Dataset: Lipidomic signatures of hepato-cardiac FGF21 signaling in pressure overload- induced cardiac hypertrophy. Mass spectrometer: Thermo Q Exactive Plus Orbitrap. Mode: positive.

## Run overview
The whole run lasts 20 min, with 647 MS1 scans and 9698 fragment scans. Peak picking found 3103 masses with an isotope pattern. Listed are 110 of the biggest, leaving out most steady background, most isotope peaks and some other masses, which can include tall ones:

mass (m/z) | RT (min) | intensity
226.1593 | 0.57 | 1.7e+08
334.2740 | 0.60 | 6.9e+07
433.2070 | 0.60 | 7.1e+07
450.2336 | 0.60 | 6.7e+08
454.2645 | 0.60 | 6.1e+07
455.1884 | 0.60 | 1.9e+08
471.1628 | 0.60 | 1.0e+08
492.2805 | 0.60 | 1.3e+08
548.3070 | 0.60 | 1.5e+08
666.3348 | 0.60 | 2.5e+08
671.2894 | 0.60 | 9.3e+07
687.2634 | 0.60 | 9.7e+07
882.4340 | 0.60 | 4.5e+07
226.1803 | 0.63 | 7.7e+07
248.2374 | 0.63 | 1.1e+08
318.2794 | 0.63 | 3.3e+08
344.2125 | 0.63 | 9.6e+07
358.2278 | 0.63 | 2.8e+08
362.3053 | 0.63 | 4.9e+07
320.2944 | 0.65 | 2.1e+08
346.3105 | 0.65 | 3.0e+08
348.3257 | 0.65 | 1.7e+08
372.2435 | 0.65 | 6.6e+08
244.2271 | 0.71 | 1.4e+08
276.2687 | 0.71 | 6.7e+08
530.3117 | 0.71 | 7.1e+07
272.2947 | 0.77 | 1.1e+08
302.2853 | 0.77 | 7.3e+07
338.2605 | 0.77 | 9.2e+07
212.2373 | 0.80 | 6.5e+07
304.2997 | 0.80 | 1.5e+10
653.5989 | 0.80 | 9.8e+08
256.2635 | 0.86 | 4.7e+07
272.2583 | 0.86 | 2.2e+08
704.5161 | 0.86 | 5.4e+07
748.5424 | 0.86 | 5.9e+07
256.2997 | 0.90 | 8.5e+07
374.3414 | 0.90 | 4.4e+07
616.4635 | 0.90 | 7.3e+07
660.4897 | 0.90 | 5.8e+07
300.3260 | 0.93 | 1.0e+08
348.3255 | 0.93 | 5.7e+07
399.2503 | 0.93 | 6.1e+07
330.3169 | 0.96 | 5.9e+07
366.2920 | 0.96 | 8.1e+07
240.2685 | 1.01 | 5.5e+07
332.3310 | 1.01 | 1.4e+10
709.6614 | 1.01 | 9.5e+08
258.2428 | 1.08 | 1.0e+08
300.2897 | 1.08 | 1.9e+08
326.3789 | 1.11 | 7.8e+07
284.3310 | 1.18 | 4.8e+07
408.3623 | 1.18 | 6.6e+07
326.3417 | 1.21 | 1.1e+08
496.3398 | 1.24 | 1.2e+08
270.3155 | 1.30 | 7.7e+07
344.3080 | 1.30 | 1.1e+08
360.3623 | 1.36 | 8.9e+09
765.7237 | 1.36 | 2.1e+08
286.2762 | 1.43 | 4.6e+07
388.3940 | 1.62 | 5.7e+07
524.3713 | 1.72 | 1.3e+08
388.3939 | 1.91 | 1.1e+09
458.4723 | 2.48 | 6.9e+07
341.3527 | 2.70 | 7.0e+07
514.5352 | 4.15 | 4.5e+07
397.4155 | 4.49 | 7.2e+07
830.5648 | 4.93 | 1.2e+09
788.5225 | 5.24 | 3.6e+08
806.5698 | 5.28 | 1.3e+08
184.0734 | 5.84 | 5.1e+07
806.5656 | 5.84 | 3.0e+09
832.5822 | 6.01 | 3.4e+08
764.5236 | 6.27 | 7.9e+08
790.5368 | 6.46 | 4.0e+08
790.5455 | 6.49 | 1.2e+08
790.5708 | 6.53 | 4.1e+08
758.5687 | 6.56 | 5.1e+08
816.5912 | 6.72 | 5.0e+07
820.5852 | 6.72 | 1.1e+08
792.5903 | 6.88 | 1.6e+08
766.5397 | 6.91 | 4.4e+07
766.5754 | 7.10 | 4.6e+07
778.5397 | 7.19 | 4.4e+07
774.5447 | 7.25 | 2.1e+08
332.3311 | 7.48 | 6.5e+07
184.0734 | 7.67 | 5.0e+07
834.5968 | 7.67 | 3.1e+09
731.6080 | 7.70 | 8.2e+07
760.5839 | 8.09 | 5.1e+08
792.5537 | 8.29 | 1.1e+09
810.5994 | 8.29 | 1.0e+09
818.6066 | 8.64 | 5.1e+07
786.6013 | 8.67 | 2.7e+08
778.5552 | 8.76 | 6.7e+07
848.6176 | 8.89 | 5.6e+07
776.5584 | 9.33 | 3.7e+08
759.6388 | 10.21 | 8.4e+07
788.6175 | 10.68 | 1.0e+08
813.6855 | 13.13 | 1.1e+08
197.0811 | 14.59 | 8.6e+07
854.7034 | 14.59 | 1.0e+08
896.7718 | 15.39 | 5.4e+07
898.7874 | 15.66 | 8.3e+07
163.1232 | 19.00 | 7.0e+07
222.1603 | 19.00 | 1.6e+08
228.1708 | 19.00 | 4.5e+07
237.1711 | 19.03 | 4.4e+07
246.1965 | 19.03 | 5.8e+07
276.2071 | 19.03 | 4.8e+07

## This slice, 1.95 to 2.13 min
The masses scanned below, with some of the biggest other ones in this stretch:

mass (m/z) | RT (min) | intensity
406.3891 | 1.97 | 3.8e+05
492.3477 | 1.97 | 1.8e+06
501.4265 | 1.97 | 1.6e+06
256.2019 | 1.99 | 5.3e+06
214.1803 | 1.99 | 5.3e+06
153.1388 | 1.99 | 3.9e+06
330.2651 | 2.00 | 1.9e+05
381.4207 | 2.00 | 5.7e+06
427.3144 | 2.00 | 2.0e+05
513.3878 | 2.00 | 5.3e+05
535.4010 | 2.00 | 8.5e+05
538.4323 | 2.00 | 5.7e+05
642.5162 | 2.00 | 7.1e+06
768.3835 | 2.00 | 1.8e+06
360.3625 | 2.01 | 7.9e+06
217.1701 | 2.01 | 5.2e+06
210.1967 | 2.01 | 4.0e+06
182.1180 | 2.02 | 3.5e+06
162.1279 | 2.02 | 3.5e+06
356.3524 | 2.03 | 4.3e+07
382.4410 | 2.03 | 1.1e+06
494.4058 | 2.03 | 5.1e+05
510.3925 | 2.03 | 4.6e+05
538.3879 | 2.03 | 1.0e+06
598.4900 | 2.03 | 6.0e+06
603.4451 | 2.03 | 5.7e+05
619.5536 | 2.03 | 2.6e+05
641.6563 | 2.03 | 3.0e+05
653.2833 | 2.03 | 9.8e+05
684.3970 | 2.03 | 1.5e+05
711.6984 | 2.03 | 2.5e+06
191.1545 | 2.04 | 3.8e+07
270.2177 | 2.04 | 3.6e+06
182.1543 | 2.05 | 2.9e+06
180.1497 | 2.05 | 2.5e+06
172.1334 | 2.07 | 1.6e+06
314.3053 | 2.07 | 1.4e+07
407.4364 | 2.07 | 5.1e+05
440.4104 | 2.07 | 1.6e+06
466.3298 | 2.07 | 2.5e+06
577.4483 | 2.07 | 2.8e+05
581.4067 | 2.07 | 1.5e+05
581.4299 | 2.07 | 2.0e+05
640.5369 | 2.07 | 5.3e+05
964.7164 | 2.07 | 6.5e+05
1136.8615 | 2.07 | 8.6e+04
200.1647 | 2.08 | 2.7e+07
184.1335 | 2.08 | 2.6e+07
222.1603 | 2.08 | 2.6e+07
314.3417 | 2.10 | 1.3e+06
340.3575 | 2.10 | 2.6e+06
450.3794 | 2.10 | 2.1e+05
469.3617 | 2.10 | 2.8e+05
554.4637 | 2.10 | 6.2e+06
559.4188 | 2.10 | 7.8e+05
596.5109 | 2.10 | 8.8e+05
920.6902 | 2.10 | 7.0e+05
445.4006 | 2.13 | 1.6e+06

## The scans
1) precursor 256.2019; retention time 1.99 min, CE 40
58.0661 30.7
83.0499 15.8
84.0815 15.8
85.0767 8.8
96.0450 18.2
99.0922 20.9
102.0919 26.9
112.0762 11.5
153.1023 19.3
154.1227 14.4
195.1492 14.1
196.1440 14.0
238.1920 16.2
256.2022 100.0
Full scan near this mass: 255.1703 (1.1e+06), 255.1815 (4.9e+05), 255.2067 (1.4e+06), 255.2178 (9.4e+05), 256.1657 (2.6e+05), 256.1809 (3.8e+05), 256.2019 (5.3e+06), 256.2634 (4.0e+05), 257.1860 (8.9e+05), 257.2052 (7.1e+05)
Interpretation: C13H26N3O2+ fits the precursor's mass; [M+H]+ of C13H25N3O2. Structure not assigned.
Annotated peaks: 58.0661: C3H8N+; 83.0499: C5H7O+; 84.0815: C5H10N+; 85.0767: C4H9N2+; 96.0450: C5H6NO+; 99.0922: C5H11N2+; 102.0919: C5H12NO+; 112.0762: C6H10NO+; 153.1023: C8H13N2O+; 154.1227: C9H16NO+; 195.1492: C11H19N2O+ loss of C2H7NO; 238.1920: C13H24N3O+ loss of H2O; 256.2022: precursor

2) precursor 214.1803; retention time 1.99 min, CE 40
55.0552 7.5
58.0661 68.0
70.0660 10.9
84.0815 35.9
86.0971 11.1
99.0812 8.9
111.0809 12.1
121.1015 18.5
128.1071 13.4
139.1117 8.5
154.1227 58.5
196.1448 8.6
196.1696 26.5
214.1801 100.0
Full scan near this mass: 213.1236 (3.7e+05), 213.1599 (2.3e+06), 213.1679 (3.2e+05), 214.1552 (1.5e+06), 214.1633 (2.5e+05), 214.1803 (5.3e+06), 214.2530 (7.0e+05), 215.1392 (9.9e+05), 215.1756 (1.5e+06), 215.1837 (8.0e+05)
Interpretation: Ion formula C12H24NO2+; adduct and structure open.
Annotated peaks: 55.0552: C4H7+; 58.0661: C3H8N+; 70.0660: C4H8N+; 84.0815: C5H10N+; 86.0971: C5H12N+; 99.0812: C6H11O+; 111.0809: C7H11O+; 121.1015: C9H13+; 128.1071: C7H14NO+ loss of C5H10O; 139.1117: C9H15O+ loss of C3H9NO; 154.1227: C9H16NO+ loss of C3H8O; 196.1696: C12H22NO+ loss of H2O; 214.1801: precursor

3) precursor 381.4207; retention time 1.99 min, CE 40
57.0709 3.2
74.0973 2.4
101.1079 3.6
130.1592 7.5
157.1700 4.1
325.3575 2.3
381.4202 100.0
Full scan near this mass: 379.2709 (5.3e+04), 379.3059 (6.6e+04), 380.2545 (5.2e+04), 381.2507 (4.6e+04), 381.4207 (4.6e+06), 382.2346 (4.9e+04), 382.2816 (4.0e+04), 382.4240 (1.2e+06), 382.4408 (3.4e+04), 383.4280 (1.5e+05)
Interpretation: Likely formula C25H52N2 ([M+H]+, ion C25H53N2+). Class: Organonitrogen compounds.
Annotated peaks: 57.0709: C4H9+; 74.0973: C4H12N+; 101.1079: C5H13N2+; 130.1592: C8H20N+; 157.1700: C9H21N2+; 381.4202: precursor

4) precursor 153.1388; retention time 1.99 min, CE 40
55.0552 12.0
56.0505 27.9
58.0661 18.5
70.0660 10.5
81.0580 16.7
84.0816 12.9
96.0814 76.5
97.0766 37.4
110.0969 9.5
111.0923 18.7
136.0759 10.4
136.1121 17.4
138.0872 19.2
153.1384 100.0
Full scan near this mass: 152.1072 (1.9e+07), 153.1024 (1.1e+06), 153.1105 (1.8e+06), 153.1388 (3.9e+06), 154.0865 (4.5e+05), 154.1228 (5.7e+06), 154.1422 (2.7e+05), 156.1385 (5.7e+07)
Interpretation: Ion formula C9H17N2+; adduct and structure open.
Annotated peaks: 55.0552: C4H7+ loss of C5H10N2; 56.0505: C3H6N+ loss of C6H11N; 58.0661: C3H8N+ loss of C6H9N; 70.0660: C4H8N+ loss of C5H9N; 84.0816: C5H10N+ loss of C4H7N; 96.0814: C6H10N+ loss of C3H7N; 97.0766: C5H9N2+ loss of C4H8; 110.0969: C7H12N+ loss of C2H5N; 111.0923: C6H11N2+ loss of C3H6; 136.1121: C9H14N+ loss of NH3; 153.1384: precursor

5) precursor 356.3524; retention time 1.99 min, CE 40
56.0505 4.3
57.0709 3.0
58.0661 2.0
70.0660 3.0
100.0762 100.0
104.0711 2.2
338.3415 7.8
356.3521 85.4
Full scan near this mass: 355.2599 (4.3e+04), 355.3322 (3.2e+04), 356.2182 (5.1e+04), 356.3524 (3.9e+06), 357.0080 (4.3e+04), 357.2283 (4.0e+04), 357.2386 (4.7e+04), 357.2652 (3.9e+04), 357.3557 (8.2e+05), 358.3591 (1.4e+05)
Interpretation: Ion formula C22H46NO2+; adduct and structure open.
Annotated peaks: 56.0505: C3H6N+; 100.0762: C5H10NO+; 356.3521: precursor

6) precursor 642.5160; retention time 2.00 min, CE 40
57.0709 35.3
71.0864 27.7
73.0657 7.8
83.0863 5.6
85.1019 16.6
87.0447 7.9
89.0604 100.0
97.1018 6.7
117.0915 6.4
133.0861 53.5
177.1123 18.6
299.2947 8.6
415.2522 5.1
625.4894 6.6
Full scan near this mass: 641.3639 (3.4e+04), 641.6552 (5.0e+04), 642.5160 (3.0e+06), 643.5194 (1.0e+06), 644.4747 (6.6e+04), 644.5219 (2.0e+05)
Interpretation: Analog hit: Polidocanol | CCCCCCCCCCCCOCCOCCOCCOCCOCCOCCOCCOCCOCCO | [M+NH4]+ | delta +42.0470 | +C3H6. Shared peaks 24, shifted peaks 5. So [M+NH4]+ of C33H68O10. Most simply C3H6 more (longer chain), position undetermined.
Annotated peaks: 57.0709: C4H9+; 71.0864: C5H11+; 73.0657: C4H9O+; 83.0863: C6H11+; 85.1019: C6H13+; 87.0447: C4H7O2+; 89.0604: C4H9O2+; 97.1018: C7H13+; 117.0915: C6H13O2+; 133.0861: C6H13O3+; 177.1123: C8H17O4+; 299.2947: C19H39O2+; 625.4894: C33H69O10+ loss of NH3

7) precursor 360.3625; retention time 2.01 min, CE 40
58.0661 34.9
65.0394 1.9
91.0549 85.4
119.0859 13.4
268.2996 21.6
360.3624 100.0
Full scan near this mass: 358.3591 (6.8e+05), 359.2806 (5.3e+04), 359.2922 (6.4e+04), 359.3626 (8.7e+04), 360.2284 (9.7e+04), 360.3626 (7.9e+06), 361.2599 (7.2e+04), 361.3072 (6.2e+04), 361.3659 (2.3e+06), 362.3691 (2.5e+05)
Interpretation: Likely formula C25H46N ([M]+, ion C25H46N+). Class: Benzene and substituted derivatives.
Chance of each structure for C25H46N [M]+: (4-ethylphenyl)methyl-dimethyl-tetradecylazanium, CCCCCCCCCCCCCC[N+](C)(C)Cc1ccc(CC)cc1: 49%; Cetalkonium, CCCCCCCCCCCCCCCC[N+](C)(C)Cc1ccccc1: 13%; other: 38%
Annotated peaks: 58.0661: C3H8N+; 91.0549: C7H7+; 119.0859: C9H11+; 360.3624: precursor

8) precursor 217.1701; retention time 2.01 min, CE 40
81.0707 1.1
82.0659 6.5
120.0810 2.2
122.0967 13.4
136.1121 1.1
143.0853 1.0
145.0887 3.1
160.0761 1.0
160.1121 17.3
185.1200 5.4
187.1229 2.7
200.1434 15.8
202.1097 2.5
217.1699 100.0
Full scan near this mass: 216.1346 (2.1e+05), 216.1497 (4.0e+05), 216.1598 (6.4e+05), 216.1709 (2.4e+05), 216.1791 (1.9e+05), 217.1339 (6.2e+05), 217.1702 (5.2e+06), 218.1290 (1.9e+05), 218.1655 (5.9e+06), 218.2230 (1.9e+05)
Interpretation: Likely formula C14H20N2 ([M+H]+, ion C14H21N2+).
Annotated peaks: 81.0707: C6H9+; 82.0659: C5H8N+; 120.0810: C8H10N+ loss of C6H11N; 136.1121: C9H14N+ loss of C5H7N; 143.0853: C11H11+ loss of C3H10N2; 145.0887: C10H11N+•; 160.1121: C11H14N+ loss of C3H7N; 185.1200: C13H15N+•; 200.1434: C14H18N+ loss of NH3; 217.1699: precursor

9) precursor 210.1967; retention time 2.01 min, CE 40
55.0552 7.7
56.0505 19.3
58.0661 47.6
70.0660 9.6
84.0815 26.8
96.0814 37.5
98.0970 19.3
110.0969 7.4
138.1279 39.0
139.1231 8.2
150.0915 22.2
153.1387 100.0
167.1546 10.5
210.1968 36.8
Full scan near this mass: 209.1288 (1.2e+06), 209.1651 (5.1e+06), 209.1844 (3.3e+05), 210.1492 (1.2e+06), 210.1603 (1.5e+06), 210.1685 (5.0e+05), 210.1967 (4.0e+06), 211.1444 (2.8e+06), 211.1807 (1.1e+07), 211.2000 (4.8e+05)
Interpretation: Ion formula C12H24N3+; adduct and structure open.
Annotated peaks: 55.0552: C4H7+; 56.0505: C3H6N+; 58.0661: C3H8N+; 70.0660: C4H8N+; 84.0815: C5H10N+; 96.0814: C6H10N+; 98.0970: C6H12N+; 110.0969: C7H12N+; 138.1279: C9H16N+ loss of C3H8N2; 139.1231: C8H15N2+ loss of C4H9N; 153.1387: C9H17N2+ loss of C3H7N; 167.1546: C10H19N2+ loss of C2H5N; 210.1968: precursor

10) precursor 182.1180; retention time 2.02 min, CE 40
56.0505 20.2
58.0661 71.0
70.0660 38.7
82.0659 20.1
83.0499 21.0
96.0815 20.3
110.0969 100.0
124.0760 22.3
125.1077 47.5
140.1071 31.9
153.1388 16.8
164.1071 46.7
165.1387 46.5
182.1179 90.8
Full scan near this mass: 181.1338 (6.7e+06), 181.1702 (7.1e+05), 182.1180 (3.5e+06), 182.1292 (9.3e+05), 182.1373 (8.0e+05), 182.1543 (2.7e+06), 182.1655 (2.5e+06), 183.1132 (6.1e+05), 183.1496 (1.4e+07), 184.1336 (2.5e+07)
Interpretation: Ion formula C10H16NO2+; adduct and structure open.
Annotated peaks: 56.0505: C3H6N+; 58.0661: C3H8N+; 70.0660: C4H8N+; 82.0659: C5H8N+; 83.0499: C5H7O+ loss of C5H9NO; 96.0815: C6H10N+ loss of C4H6O2; 110.0969: C7H12N+ loss of C3H4O2; 124.0760: C7H10NO+ loss of C3H6O; 140.1071: C8H14NO+ loss of C2H2O; 164.1071: C10H14NO+ loss of H2O; 182.1179: precursor

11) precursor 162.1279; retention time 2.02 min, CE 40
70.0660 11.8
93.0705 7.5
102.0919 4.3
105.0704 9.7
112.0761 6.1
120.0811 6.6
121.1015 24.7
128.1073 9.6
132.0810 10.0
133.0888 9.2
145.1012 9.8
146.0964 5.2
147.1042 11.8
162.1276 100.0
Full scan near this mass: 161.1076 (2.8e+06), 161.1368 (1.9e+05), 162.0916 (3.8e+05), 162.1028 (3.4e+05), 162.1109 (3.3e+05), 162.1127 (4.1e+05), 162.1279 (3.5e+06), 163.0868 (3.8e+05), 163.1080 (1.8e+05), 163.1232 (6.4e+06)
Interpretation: Ion formula C11H16N+; adduct and structure open.
Annotated peaks: 70.0660: C4H8N+ loss of C7H8; 93.0705: C7H9+ loss of C4H7N; 105.0704: C8H9+ loss of C3H7N; 120.0811: C8H10N+ loss of C3H6; 121.1015: C9H13+ loss of C2H3N; 132.0810: C9H10N+ loss of C2H6; 145.1012: C11H13+ loss of NH3; 146.0964: C10H12N+ loss of CH4; 147.1042: C10H13N+•; 162.1276: precursor

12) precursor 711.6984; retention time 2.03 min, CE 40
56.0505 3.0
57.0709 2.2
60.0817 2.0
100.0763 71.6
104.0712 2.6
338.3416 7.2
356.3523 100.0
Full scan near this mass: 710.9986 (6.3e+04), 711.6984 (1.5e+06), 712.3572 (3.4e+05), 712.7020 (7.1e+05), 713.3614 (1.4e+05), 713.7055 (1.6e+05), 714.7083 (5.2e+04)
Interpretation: Tentative composition C44H91N2O4+. This ion alone may not settle the call.
Annotated peaks: 100.0763: C5H10NO+; 356.3523: C22H46NO2+

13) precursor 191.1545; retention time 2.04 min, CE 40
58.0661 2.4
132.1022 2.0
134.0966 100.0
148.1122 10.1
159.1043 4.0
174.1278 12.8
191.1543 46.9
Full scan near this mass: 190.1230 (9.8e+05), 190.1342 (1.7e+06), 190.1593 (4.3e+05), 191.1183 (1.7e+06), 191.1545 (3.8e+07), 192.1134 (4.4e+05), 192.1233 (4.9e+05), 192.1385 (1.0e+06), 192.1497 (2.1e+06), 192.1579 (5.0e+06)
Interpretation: Ion formula C12H19N2+; adduct and structure open.
Annotated peaks: 148.1122: C10H14N+ loss of C2H5N; 174.1278: C12H16N+ loss of NH3; 191.1543: precursor

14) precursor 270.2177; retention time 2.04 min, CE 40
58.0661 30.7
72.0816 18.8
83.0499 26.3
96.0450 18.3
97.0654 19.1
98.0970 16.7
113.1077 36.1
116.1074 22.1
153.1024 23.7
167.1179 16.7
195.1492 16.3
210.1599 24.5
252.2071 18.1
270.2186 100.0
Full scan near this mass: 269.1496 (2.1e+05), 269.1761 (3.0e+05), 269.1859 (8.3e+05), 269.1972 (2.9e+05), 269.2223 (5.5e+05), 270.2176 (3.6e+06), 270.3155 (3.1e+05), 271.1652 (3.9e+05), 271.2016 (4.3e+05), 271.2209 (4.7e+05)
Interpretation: Level 4: C14H27N3O2 | [M+H]+.
Annotated peaks: 58.0661: C3H8N+; 72.0816: C4H10N+; 83.0499: C5H7O+; 96.0450: C5H6NO+; 97.0654: C6H9O+; 98.0970: C6H12N+; 113.1077: C6H13N2+; 116.1074: C6H14NO+; 153.1024: C8H13N2O+; 167.1179: C9H15N2O+; 195.1492: C11H19N2O+ loss of C3H9NO; 252.2071: C14H26N3O+ loss of H2O; 270.2186: precursor

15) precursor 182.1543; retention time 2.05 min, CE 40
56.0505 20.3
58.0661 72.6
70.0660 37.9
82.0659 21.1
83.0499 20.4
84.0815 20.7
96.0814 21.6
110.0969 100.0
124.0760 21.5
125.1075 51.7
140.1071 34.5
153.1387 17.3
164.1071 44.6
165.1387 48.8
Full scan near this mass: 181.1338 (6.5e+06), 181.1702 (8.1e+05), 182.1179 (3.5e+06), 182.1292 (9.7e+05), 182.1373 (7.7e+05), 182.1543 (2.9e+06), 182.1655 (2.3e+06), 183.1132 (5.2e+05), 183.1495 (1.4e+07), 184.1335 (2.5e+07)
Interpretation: Ion formula C11H20NO+; adduct and structure open.
Annotated peaks: 56.0505: C3H6N+; 58.0661: C3H8N+; 70.0660: C4H8N+; 82.0659: C5H8N+; 83.0499: C5H7O+ loss of C6H13N; 84.0815: C5H10N+ loss of C6H10O; 96.0814: C6H10N+ loss of C5H10O; 110.0969: C7H12N+ loss of C4H8O; 124.0760: C7H10NO+ loss of C4H10; 140.1071: C8H14NO+ loss of C3H6

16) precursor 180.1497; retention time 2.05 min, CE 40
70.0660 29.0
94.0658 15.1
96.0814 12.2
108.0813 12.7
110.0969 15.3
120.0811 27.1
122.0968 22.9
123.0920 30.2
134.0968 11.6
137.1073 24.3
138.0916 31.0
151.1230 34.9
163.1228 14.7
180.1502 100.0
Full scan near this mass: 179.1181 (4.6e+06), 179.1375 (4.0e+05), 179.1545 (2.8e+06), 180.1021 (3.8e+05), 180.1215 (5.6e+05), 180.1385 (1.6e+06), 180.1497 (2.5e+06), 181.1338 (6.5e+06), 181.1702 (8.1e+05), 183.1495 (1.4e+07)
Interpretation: Ion formula C10H18N3+; adduct and structure open.
Annotated peaks: 70.0660: C4H8N+; 94.0658: C6H8N+ loss of C4H10N2; 96.0814: C6H10N+ loss of C4H8N2; 108.0813: C7H10N+ loss of C3H8N2; 110.0969: C7H12N+ loss of C3H6N2; 120.0811: C8H10N+ loss of C2H8N2; 123.0920: C7H11N2+ loss of C3H7N; 137.1073: C8H13N2+ loss of C2H5N; 151.1230: C9H15N2+ loss of CH3N; 180.1502: precursor

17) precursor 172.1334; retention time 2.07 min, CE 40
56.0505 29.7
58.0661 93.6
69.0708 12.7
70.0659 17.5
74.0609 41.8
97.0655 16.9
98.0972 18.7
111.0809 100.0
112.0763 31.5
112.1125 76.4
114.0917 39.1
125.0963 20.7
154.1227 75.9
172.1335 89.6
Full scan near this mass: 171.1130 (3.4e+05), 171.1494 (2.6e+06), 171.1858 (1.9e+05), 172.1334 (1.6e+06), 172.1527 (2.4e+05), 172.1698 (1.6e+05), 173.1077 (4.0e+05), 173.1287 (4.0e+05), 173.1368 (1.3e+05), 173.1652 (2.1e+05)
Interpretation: Ion formula C9H18NO2+; adduct and structure open.
Annotated peaks: 56.0505: C3H6N+; 58.0661: C3H8N+; 69.0708: C5H9+; 70.0659: C4H8N+; 74.0609: C3H8NO+ loss of C6H10O; 97.0655: C6H9O+ loss of C3H9NO; 98.0972: C6H12N+ loss of C3H6O2; 111.0809: C7H11O+ loss of C2H7NO; 112.0763: C6H10NO+ loss of C3H8O; 112.1125: C7H14N+ loss of C2H4O2; 114.0917: C6H12NO+ loss of C3H6O; 125.0963: C8H13O+ loss of CH5NO; 154.1227: C9H16NO+ loss of H2O; 172.1335: precursor

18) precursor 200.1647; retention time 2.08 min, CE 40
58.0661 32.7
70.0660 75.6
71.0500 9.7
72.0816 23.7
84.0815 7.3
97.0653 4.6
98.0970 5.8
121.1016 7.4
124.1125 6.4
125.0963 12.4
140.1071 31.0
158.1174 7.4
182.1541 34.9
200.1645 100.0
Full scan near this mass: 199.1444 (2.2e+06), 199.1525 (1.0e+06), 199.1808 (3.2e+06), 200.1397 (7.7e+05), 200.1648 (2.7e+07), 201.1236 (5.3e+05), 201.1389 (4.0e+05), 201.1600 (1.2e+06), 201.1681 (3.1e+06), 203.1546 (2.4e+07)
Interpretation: Ion formula C11H22NO2+; adduct and structure open.
Annotated peaks: 58.0661: C3H8N+; 70.0660: C4H8N+; 71.0500: C4H7O+; 72.0816: C4H10N+; 84.0815: C5H10N+; 97.0653: C6H9O+; 98.0970: C6H12N+; 121.1016: C9H13+; 124.1125: C8H14N+ loss of C3H8O2; 125.0963: C8H13O+ loss of C3H9NO; 140.1071: C8H14NO+ loss of C3H8O; 158.1174: C8H16NO2+ loss of C3H6; 182.1541: C11H20NO+ loss of H2O; 200.1645: precursor

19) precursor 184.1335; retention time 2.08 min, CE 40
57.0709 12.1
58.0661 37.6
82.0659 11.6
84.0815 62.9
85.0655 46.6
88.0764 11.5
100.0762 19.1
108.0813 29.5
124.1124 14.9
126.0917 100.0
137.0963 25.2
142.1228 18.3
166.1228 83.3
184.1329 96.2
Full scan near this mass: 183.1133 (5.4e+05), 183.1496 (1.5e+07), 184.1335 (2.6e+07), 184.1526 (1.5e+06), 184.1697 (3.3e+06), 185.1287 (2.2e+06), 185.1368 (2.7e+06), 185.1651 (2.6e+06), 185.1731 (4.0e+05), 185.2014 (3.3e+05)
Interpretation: Ion formula C10H18NO2+; adduct and structure open.
Annotated peaks: 57.0709: C4H9+; 58.0661: C3H8N+; 82.0659: C5H8N+; 84.0815: C5H10N+; 85.0655: C5H9O+ loss of C5H9NO; 88.0764: C4H10NO+ loss of C6H8O; 100.0762: C5H10NO+ loss of C5H8O; 108.0813: C7H10N+ loss of C3H8O2; 124.1124: C8H14N+ loss of C2H4O2; 126.0917: C7H12NO+ loss of C3H6O; 137.0963: C9H13O+ loss of CH5NO; 142.1228: C8H16NO+ loss of C2H2O; 166.1228: C10H16NO+ loss of H2O; 184.1329: precursor

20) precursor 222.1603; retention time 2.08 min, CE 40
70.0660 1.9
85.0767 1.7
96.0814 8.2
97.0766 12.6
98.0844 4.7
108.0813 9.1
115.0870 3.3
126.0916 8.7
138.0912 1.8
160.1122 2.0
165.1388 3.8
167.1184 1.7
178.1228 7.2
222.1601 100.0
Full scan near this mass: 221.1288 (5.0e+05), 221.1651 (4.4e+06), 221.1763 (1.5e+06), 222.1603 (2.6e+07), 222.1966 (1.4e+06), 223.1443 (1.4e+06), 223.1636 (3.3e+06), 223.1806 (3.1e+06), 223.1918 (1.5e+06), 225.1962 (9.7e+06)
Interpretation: Tentative composition C12H20N3O+.
Annotated peaks: 70.0660: C4H8N+; 85.0767: C4H9N2+; 96.0814: C6H10N+; 97.0766: C5H9N2+; 108.0813: C7H10N+; 115.0870: C5H11N2O+; 126.0916: C7H12NO+ loss of C5H8N2; 138.0912: C8H12NO+ loss of C4H8N2; 160.1122: C11H14N+ loss of CH6N2O; 165.1388: C10H17N2+ loss of C2H3NO; 167.1184: C9H15N2O+ loss of C3H5N; 178.1228: C11H16NO+ loss of CH4N2; 222.1601: precursor

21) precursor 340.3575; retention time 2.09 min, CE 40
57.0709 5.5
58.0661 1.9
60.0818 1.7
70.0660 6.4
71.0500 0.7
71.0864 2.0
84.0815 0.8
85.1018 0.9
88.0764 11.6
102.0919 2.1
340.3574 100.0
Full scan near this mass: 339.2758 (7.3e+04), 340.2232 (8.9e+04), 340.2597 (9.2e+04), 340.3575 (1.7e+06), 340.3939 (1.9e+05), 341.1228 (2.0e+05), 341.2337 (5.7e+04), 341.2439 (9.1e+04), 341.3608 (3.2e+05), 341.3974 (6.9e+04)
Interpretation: Likely formula C22H45NO ([M+H]+, ion C22H46NO+).
Chance of each structure for C22H45NO [M+H]+: 4-octadecylmorpholine, CCCCCCCCCCCCCCCCCCN1CCOCC1: 33%; other: 67%
Annotated peaks: 57.0709: C4H9+; 58.0661: C3H8N+; 60.0818: C3H10N+; 70.0660: C4H8N+; 71.0500: C4H7O+; 71.0864: C5H11+; 84.0815: C5H10N+; 85.1018: C6H13+; 88.0764: C4H10NO+; 102.0919: C5H12NO+; 340.3574: precursor

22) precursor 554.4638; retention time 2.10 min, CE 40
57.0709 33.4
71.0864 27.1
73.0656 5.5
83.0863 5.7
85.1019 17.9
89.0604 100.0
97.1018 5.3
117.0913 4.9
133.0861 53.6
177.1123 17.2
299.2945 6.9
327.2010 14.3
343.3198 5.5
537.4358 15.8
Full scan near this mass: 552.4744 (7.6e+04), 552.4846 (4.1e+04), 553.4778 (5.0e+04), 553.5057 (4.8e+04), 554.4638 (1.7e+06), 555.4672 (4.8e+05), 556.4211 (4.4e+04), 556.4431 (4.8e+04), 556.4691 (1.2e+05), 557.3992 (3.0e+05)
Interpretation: Tentatively CCCCCCCCCCCCCCCOCCOCCOCCOCCOCCOCCOCCO or a related isomer (C29H60O8, [M+NH4]+). Class: Organooxygen compounds.
Annotated peaks: 57.0709: C4H9+; 71.0864: C5H11+; 73.0656: C4H9O+; 83.0863: C6H11+; 85.1019: C6H13+; 97.1018: C7H13+; 117.0913: C6H13O2+; 299.2945: C19H39O2+

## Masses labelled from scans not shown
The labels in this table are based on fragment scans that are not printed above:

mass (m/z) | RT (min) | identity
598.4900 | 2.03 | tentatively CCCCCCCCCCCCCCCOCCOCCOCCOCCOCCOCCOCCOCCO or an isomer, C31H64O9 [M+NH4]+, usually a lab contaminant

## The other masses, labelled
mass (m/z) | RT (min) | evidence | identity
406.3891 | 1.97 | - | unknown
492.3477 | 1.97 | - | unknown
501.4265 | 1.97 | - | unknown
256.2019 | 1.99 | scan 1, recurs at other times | probably C13H25N3O2 [M+H]+ (perhaps background, or a peak's tail)
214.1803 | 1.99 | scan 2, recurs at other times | C12H24NO2+ (perhaps background, or a peak's tail)
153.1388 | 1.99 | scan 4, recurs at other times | C9H17N2+ (perhaps background, or a peak's tail)
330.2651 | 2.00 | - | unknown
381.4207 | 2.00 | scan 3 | probably C25H52N2 [M+H]+
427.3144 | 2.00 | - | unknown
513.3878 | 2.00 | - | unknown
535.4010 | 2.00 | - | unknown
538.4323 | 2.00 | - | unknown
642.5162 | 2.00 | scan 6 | probably C33H68O10 [M+NH4]+, in a PEG-type series, so probably a contaminant
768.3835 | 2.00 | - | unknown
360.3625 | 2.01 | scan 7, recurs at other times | probably C25H46N [M]+ (perhaps background, or a peak's tail)
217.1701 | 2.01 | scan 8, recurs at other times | probably C14H20N2 [M+H]+ (perhaps background, or a peak's tail)
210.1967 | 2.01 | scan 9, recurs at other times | C12H24N3+ (perhaps background, or a peak's tail)
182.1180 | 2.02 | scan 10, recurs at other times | C10H16NO2+ (perhaps background, or a peak's tail)
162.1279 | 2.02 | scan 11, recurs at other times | C11H16N+ (perhaps background, or a peak's tail)
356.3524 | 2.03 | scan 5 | C22H46NO2+, in a PEG-type series, so probably a contaminant
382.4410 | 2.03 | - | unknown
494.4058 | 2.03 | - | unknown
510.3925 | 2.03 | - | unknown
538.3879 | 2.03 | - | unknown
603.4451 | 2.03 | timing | probably [M+Na]+ of the molecule that gives 598.4900 (tentatively CCCCCCCCCCCCCCCOCCOCCOCCOCCOCCOCCOCCOCCO or an isomer), usually a lab contaminant
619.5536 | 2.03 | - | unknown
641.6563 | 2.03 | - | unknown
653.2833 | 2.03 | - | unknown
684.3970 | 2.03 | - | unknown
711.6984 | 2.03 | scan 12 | tentatively C44H91N2O4+
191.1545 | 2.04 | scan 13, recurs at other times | C12H19N2+ (perhaps background, or a peak's tail)
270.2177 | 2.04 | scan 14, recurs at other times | probably C14H27N3O2 [M+H]+ (perhaps background, or a peak's tail)
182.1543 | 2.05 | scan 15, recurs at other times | C11H20NO+ (perhaps background, or a peak's tail)
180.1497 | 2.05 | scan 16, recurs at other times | C10H18N3+ (perhaps background, or a peak's tail)
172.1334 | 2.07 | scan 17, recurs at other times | C9H18NO2+ (perhaps background, or a peak's tail)
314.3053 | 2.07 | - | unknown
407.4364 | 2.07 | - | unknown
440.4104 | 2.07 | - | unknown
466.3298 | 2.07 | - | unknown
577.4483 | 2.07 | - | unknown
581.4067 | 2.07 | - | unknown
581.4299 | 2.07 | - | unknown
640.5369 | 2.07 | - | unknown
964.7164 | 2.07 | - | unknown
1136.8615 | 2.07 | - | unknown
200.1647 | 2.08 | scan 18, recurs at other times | C11H22NO2+ (perhaps background, or a peak's tail)
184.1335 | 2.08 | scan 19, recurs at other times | C10H18NO2+ (perhaps background, or a peak's tail)
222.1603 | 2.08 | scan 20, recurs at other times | tentatively C12H20N3O+ (perhaps background, or a peak's tail)
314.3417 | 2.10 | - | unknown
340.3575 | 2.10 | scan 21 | probably C22H45NO [M+H]+
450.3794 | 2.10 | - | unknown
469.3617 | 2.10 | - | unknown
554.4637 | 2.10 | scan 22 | tentatively CCCCCCCCCCCCCCCOCCOCCOCCOCCOCCOCCOCCO or an isomer, C29H60O8 [M+NH4]+, usually a lab contaminant
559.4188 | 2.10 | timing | probably [M+Na]+ of the molecule that gives 554.4637 (tentatively CCCCCCCCCCCCCCCOCCOCCOCCOCCOCCOCCOCCO or an isomer), usually a lab contaminant
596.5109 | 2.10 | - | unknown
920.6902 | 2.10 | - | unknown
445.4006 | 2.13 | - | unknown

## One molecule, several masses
- At 2.03 min, 2 masses probably come from one molecule, tentatively CCCCCCCCCCCCCCCOCCOCCOCCOCCOCCOCCOCCOCCO or an isomer (C31H64O9), usually a lab contaminant: 598.4900 [M+NH4]+ and 603.4451 [M+Na]+.
- At 2.10 min, 2 masses probably come from one molecule, tentatively CCCCCCCCCCCCCCCOCCOCCOCCOCCOCCOCCOCCO or an isomer (C29H60O8), usually a lab contaminant: 554.4637 [M+NH4]+ and 559.4188 [M+Na]+.